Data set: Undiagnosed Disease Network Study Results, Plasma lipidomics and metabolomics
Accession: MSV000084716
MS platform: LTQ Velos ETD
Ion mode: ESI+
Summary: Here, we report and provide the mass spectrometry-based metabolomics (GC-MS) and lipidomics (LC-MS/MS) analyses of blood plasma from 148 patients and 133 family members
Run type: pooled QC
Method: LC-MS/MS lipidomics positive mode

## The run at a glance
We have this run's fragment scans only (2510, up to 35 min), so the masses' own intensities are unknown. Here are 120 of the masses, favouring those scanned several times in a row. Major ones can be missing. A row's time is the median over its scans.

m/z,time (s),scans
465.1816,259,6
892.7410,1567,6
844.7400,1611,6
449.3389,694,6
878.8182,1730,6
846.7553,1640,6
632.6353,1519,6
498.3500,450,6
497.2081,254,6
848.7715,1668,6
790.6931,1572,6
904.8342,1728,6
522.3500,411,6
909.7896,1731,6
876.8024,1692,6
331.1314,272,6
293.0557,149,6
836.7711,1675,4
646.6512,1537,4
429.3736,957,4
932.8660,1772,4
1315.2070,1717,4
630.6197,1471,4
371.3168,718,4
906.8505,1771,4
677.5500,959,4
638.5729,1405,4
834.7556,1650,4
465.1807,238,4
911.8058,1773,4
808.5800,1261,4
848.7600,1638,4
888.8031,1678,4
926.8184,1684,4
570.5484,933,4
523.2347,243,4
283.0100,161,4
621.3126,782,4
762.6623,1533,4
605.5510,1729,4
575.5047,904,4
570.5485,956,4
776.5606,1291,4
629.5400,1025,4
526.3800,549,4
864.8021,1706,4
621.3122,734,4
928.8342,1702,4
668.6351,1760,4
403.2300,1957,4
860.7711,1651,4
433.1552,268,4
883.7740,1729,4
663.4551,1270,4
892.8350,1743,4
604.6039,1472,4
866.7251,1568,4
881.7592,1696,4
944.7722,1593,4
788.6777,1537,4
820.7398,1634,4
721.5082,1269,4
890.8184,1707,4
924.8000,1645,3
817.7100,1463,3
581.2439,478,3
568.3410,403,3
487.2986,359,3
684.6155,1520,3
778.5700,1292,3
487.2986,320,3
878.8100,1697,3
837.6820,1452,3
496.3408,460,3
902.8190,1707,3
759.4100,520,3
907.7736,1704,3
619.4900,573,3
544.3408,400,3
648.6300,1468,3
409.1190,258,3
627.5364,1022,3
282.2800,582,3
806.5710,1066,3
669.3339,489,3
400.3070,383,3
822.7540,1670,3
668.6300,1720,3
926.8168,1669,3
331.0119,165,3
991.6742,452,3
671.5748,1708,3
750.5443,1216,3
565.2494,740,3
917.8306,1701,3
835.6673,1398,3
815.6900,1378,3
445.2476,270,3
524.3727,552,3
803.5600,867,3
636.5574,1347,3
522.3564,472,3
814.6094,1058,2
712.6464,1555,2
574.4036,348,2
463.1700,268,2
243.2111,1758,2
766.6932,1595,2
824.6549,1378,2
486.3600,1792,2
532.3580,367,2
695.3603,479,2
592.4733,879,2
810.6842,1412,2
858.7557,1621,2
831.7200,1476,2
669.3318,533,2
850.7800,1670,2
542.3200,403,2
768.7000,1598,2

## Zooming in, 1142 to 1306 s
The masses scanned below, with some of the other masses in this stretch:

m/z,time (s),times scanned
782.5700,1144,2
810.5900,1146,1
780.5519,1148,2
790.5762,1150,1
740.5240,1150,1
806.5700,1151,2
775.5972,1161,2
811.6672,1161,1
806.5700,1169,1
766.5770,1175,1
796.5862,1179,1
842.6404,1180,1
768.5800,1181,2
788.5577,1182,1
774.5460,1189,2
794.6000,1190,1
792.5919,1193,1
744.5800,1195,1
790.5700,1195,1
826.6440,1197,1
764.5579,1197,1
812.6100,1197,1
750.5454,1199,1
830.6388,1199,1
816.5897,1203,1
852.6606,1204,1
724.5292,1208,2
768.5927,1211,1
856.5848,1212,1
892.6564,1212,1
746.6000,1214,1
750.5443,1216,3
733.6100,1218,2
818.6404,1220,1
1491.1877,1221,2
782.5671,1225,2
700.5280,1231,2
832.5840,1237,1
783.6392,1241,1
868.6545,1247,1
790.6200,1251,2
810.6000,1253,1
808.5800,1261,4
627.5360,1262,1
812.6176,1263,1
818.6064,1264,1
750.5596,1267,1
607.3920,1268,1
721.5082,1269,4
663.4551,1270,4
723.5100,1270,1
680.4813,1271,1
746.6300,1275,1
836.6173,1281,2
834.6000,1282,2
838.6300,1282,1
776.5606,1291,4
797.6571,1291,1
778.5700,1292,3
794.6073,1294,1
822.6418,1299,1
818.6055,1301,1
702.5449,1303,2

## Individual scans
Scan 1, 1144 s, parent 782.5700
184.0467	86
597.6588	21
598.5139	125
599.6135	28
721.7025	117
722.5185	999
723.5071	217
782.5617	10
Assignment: Tentative composition C44H81NO8P+. This scan alone may not settle the call.

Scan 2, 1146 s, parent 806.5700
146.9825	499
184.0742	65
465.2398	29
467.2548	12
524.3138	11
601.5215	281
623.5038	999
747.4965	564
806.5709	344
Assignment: Probably PC 36:3, C44H82NO8P, as [M+Na]+.
Fragment ions:
  146.9825 C2H5NaO4P+
  601.5215 C39H69O4+
  747.4965 C41H73NaO8P+
  806.5709 C44H82NNaO8P+ precursor

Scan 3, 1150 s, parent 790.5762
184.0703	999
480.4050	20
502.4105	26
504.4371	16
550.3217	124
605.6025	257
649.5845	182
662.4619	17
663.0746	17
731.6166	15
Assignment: Tentative composition C46H81NO7P+.

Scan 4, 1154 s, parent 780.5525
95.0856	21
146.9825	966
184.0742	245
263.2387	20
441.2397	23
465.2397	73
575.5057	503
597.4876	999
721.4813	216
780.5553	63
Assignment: Likely formula C42H80NO8P ([M+Na]+, ion C42H80NNaO8P+). Class: Glycerophospholipids.
Fragment ions:
  146.9825 C2H5NaO4P+
  465.2397 C23H39NaO6P+
  575.5057 C37H67O4+
  721.4813 C39H71NaO8P+
  780.5553 C42H80NNaO8P+ precursor

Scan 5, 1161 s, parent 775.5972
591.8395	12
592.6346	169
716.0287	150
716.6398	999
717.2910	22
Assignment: Tentative composition C42H84N2O8P+. This scan alone may not settle the call. Much of the strong signal is not assigned to this ion.

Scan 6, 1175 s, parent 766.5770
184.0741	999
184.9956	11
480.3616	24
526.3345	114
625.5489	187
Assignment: [M+H]+ of PC O-36:5, C44H80NO7P (rule-based lipid annotation).
Fragment ions:
  184.0741 C5H15NO4P+

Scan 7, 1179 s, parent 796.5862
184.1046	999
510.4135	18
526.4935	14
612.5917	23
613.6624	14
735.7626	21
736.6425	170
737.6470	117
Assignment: Tentative composition C45H83NO8P+. Much of the strong signal is not assigned to this ion.

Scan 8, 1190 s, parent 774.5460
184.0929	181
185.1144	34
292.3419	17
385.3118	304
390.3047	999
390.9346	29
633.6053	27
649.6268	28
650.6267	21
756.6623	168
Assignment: Tentative composition C45H77NO7P+. This scan alone may not settle the call.
Fragment ions:
  385.3118 C26H41O2+

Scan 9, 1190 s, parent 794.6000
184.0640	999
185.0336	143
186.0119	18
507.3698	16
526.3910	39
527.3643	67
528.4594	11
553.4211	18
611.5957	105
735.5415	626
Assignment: Tentative composition C46H83NO7P+. The selected precursor is its M+2 isotope peak.

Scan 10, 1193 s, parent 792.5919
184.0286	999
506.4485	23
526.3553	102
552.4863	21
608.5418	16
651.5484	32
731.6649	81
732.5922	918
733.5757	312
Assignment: Tentative composition C46H83NO7P+.

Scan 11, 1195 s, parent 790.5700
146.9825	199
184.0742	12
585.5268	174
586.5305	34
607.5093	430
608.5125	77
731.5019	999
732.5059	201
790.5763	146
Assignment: Likely formula C44H82NO7P ([M+Na]+, ion C44H82NNaO7P+). Class: Glycerophospholipids.
Fragment ions:
  146.9825 C2H5NaO4P+
  585.5268 C39H69O3+
  731.5019 C41H73NaO7P+
  790.5763 C44H82NNaO7P+ precursor

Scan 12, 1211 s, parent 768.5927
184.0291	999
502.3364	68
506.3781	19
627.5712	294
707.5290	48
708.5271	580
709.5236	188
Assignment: Tentative composition C44H83NO7P+.
Fragment ions:
  184.0291 C8H9O3P+•
  627.5712 C42H75O3+

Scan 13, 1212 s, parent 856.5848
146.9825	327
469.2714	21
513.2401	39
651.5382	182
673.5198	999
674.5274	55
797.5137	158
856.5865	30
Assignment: Tentatively the lipid PC 40:6 (C48H84NO8P, [M+Na]+).
Fragment ions:
  146.9825 C2H5NaO4P+
  651.5382 C43H71O4+
  797.5137 C45H75NaO8P+
  856.5865 C48H84NNaO8P+ precursor

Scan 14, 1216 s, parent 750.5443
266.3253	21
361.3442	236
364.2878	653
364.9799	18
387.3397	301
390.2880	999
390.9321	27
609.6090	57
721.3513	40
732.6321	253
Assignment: Tentative composition C43H77NO7P+. This scan alone may not settle the call.

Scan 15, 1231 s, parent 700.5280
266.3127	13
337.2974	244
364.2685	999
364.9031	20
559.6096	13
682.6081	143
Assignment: Composition C39H75NO7P+; not identified further. This scan alone may not settle the call.

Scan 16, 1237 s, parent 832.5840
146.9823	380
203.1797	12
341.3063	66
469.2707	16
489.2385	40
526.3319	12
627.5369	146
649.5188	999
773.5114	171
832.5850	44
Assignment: Tentatively the lipid PC 38:4 (C46H84NO8P, [M+Na]+).
Fragment ions:
  146.9823 C2H5NaO4P+
  341.3063 C21H41O3+
  773.5114 C43H75NaO8P+
  832.5850 C46H84NNaO8P+ precursor

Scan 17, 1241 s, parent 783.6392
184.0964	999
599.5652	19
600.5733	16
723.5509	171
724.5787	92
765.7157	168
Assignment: Probably SM 40:3;O2, C45H87N2O6P, as [M+H]+. This scan alone may not settle the call.
Fragment ions:
  184.0964 C9H14NO3+

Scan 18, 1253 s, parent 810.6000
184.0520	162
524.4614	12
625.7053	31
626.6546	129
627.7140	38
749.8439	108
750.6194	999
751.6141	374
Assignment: Likely formula C46H84NO8P ([M+H]+, ion C46H85NO8P+).

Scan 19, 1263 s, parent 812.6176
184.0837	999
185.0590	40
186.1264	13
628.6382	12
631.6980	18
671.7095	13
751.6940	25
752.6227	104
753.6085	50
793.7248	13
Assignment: Tentative composition C46H87NO8P+. This scan alone may not settle the call. Much of the strong signal is not assigned to this ion.

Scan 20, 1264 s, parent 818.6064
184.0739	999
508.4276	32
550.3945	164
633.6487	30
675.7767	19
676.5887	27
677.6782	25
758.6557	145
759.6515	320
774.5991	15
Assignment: ether phosphatidylcholine; PC O-40:7; C48H84NO7P; [M+H]+. Sum composition; the individual chains are not resolved.
Fragment ions:
  184.0739 C5H15NO4P+

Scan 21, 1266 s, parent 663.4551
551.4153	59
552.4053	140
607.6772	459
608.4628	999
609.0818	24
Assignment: Composition C42H64O4P+; not identified further. This scan alone may not settle the call. Much of the strong signal is not assigned to this ion.

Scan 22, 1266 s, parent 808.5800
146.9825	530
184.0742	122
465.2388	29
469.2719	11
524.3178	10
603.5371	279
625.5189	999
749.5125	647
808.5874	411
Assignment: Tentative composition C44H84NNaO8P+. Class: Glycerophospholipids.
Fragment ions:
  146.9825 C2H5NaO4P+
  603.5371 C39H71O4+
  749.5125 C41H75NaO8P+
  808.5874 C44H84NNaO8P+ precursor

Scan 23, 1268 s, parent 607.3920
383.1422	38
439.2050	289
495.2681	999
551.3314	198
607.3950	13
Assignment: Likely formula C38H55O4P ([M+H]+, ion C38H56O4P+). Class: Organic phosphoric acids and derivatives.
Candidates for C38H55O4P [M+H]+, with the chance of each:
  CC(C)(C)c1ccc(OP(=O)(Oc2ccc(C(C)(C)C)cc2C(C)(C)C)Oc2ccc(C(C)(C)C)cc2C(C)(C)C)cc1 (in silico): 16%
  (2-tert-butylphenyl) bis(2,4-ditert-butylphenyl) phosphate, CC(C)(C)c1ccc(OP(=O)(Oc2ccccc2C(C)(C)C)Oc2ccc(C(C)(C)C)cc2C(C)(C)C)c(C(C)(C)C)c1: 4%
  something else: 80%
Fragment ions:
  439.2050 C26H32O4P+
  495.2681 C30H40O4P+
  551.3314 C34H48O4P+
  607.3950 C38H56O4P+ precursor

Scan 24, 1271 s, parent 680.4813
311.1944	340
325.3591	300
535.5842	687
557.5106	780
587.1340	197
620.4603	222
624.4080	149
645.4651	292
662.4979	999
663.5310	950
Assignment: Tentative composition C42H67NO4P+. This ion alone may not settle the call.

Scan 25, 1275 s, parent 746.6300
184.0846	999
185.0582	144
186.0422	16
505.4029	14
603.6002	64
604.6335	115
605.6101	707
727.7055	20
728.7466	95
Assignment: Tentative composition C42H86N2O6P+. The selected precursor is its M+1 isotope peak.

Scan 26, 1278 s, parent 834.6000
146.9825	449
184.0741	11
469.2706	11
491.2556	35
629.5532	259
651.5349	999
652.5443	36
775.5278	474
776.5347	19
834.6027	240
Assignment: Tentative composition C46H86NNaO8P+. Class: Glycerophospholipids.
Fragment ions:
  146.9825 C2H5NaO4P+
  629.5532 C41H73O4+
  775.5278 C43H77NaO8P+
  834.6027 C46H86NNaO8P+ precursor

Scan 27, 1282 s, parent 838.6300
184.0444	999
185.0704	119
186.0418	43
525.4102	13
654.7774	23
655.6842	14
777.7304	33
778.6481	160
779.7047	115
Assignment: Tentatively the lipid PC 40:4 (C48H88NO8P, [M+H]+). This scan alone may not settle the call.

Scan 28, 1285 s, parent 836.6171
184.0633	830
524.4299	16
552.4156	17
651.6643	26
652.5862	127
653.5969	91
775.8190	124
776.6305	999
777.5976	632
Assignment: Tentative composition C48H87NO8P+. This scan alone may not settle the call.

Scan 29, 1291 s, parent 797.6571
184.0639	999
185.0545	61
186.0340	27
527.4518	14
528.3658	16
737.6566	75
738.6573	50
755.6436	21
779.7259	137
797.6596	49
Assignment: Tentatively the lipid SM 41:3;O2 (C46H89N2O6P, [M+H]+). This scan alone may not settle the call.
Fragment ions:
  184.0639 C11H8N2O+•
  738.6573 C45H89NO4P+
  797.6596 C46H90N2O6P+ precursor

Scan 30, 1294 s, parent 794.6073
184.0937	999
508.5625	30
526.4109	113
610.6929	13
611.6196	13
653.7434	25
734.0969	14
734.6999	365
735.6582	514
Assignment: Tentative composition C46H85NO7P+. This scan alone may not settle the call.

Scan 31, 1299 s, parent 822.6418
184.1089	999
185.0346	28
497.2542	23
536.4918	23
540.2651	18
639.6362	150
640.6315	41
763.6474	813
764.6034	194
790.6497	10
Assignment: Tentative composition C48H89NO7P+. This scan alone may not settle the call.

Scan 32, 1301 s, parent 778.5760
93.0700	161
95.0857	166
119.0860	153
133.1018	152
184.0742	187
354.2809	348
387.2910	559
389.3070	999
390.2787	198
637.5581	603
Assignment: Composition C45H81NO7P+; not identified further. Class: Glycerophospholipids.
Fragment ions:
  93.0700 C7H9+
  95.0857 C7H11+
  119.0860 C9H11+
  133.1018 C10H13+
  184.0742 C5H15NO4P+
  354.2809 C24H36NO+
  387.2910 C25H39O3+
  389.3070 C25H41O3+
  637.5581 C43H73O3+

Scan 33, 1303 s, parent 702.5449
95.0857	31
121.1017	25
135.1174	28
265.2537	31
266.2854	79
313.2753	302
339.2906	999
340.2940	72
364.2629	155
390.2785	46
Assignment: Likely formula C39H76NO7P ([M+H]+, ion C39H77NO7P+). Class: Glycerophospholipids.
Fragment ions:
  266.2854 C18H36N+
  313.2753 C19H37O3+
  339.2906 C21H39O3+
  364.2629 C18H39NO4P+
  390.2785 C20H41NO4P+

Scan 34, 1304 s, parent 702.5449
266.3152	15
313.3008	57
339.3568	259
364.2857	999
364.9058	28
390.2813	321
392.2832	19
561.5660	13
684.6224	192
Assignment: Tentative composition C39H77NO7P+. Class: Glycerophospholipids. This scan alone may not settle the call.
Fragment ions:
  364.2857 C22H38NO3+

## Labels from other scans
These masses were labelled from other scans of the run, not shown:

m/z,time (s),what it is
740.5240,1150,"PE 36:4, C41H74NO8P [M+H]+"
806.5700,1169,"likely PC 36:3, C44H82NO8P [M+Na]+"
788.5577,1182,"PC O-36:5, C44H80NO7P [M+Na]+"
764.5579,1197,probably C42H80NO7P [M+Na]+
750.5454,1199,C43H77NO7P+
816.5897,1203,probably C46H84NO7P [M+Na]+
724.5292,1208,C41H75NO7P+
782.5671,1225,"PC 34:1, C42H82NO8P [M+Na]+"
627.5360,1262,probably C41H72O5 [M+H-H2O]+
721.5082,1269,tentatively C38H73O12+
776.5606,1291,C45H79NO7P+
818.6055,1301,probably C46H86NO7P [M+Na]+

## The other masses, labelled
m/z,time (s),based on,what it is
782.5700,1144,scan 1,tentatively C44H81NO8P+
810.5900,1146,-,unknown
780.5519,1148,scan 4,probably C42H80NO8P [M+Na]+
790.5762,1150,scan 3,tentatively C46H81NO7P+
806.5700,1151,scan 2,"likely PC 36:3, C44H82NO8P [M+Na]+"
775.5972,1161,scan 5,tentatively C42H84N2O8P+ (the spectrum may be mixed)
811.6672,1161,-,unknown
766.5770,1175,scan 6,"PC O-36:5, C44H80NO7P [M+H]+"
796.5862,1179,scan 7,tentatively C45H83NO8P+ (the spectrum may be mixed)
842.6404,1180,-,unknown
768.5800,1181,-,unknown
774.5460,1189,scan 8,tentatively C45H77NO7P+
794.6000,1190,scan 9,perhaps an isotope peak of C46H83NO7P+
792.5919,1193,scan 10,tentatively C46H83NO7P+
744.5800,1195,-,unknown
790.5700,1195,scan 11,probably C44H82NO7P [M+Na]+
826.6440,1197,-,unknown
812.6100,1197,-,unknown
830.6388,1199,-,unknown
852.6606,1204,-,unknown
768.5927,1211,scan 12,tentatively C44H83NO7P+
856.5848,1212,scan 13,"tentatively PC 40:6, C48H84NO8P [M+Na]+"
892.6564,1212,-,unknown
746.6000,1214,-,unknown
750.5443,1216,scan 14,tentatively C43H77NO7P+
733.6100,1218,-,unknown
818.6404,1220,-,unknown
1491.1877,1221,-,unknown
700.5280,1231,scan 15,probably C39H75NO7P+
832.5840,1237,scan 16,"tentatively PC 38:4, C46H84NO8P [M+Na]+"
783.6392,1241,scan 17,"likely SM 40:3;O2, C45H87N2O6P [M+H]+"
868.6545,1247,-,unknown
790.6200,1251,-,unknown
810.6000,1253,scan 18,probably C46H84NO8P [M+H]+
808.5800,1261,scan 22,tentatively C44H84NNaO8P+
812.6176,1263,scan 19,tentatively C46H87NO8P+ (the spectrum may be mixed)
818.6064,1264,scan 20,"PC O-40:7, C48H84NO7P [M+H]+"
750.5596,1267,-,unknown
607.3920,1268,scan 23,probably C38H55O4P [M+H]+
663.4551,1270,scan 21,probably C42H64O4P+ (the spectrum may be mixed)
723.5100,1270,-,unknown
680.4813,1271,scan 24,tentatively C42H67NO4P+
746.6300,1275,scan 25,perhaps an isotope peak of C42H86N2O6P+
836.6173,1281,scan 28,tentatively C48H87NO8P+
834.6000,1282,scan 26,tentatively C46H86NNaO8P+
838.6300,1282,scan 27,"tentatively PC 40:4, C48H88NO8P [M+H]+"
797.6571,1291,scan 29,"tentatively SM 41:3;O2, C46H89N2O6P [M+H]+"
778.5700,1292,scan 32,C45H81NO7P+
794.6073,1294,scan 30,tentatively C46H85NO7P+
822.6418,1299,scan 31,tentatively C48H89NO7P+
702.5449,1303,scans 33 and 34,probably C39H76NO7P [M+H]+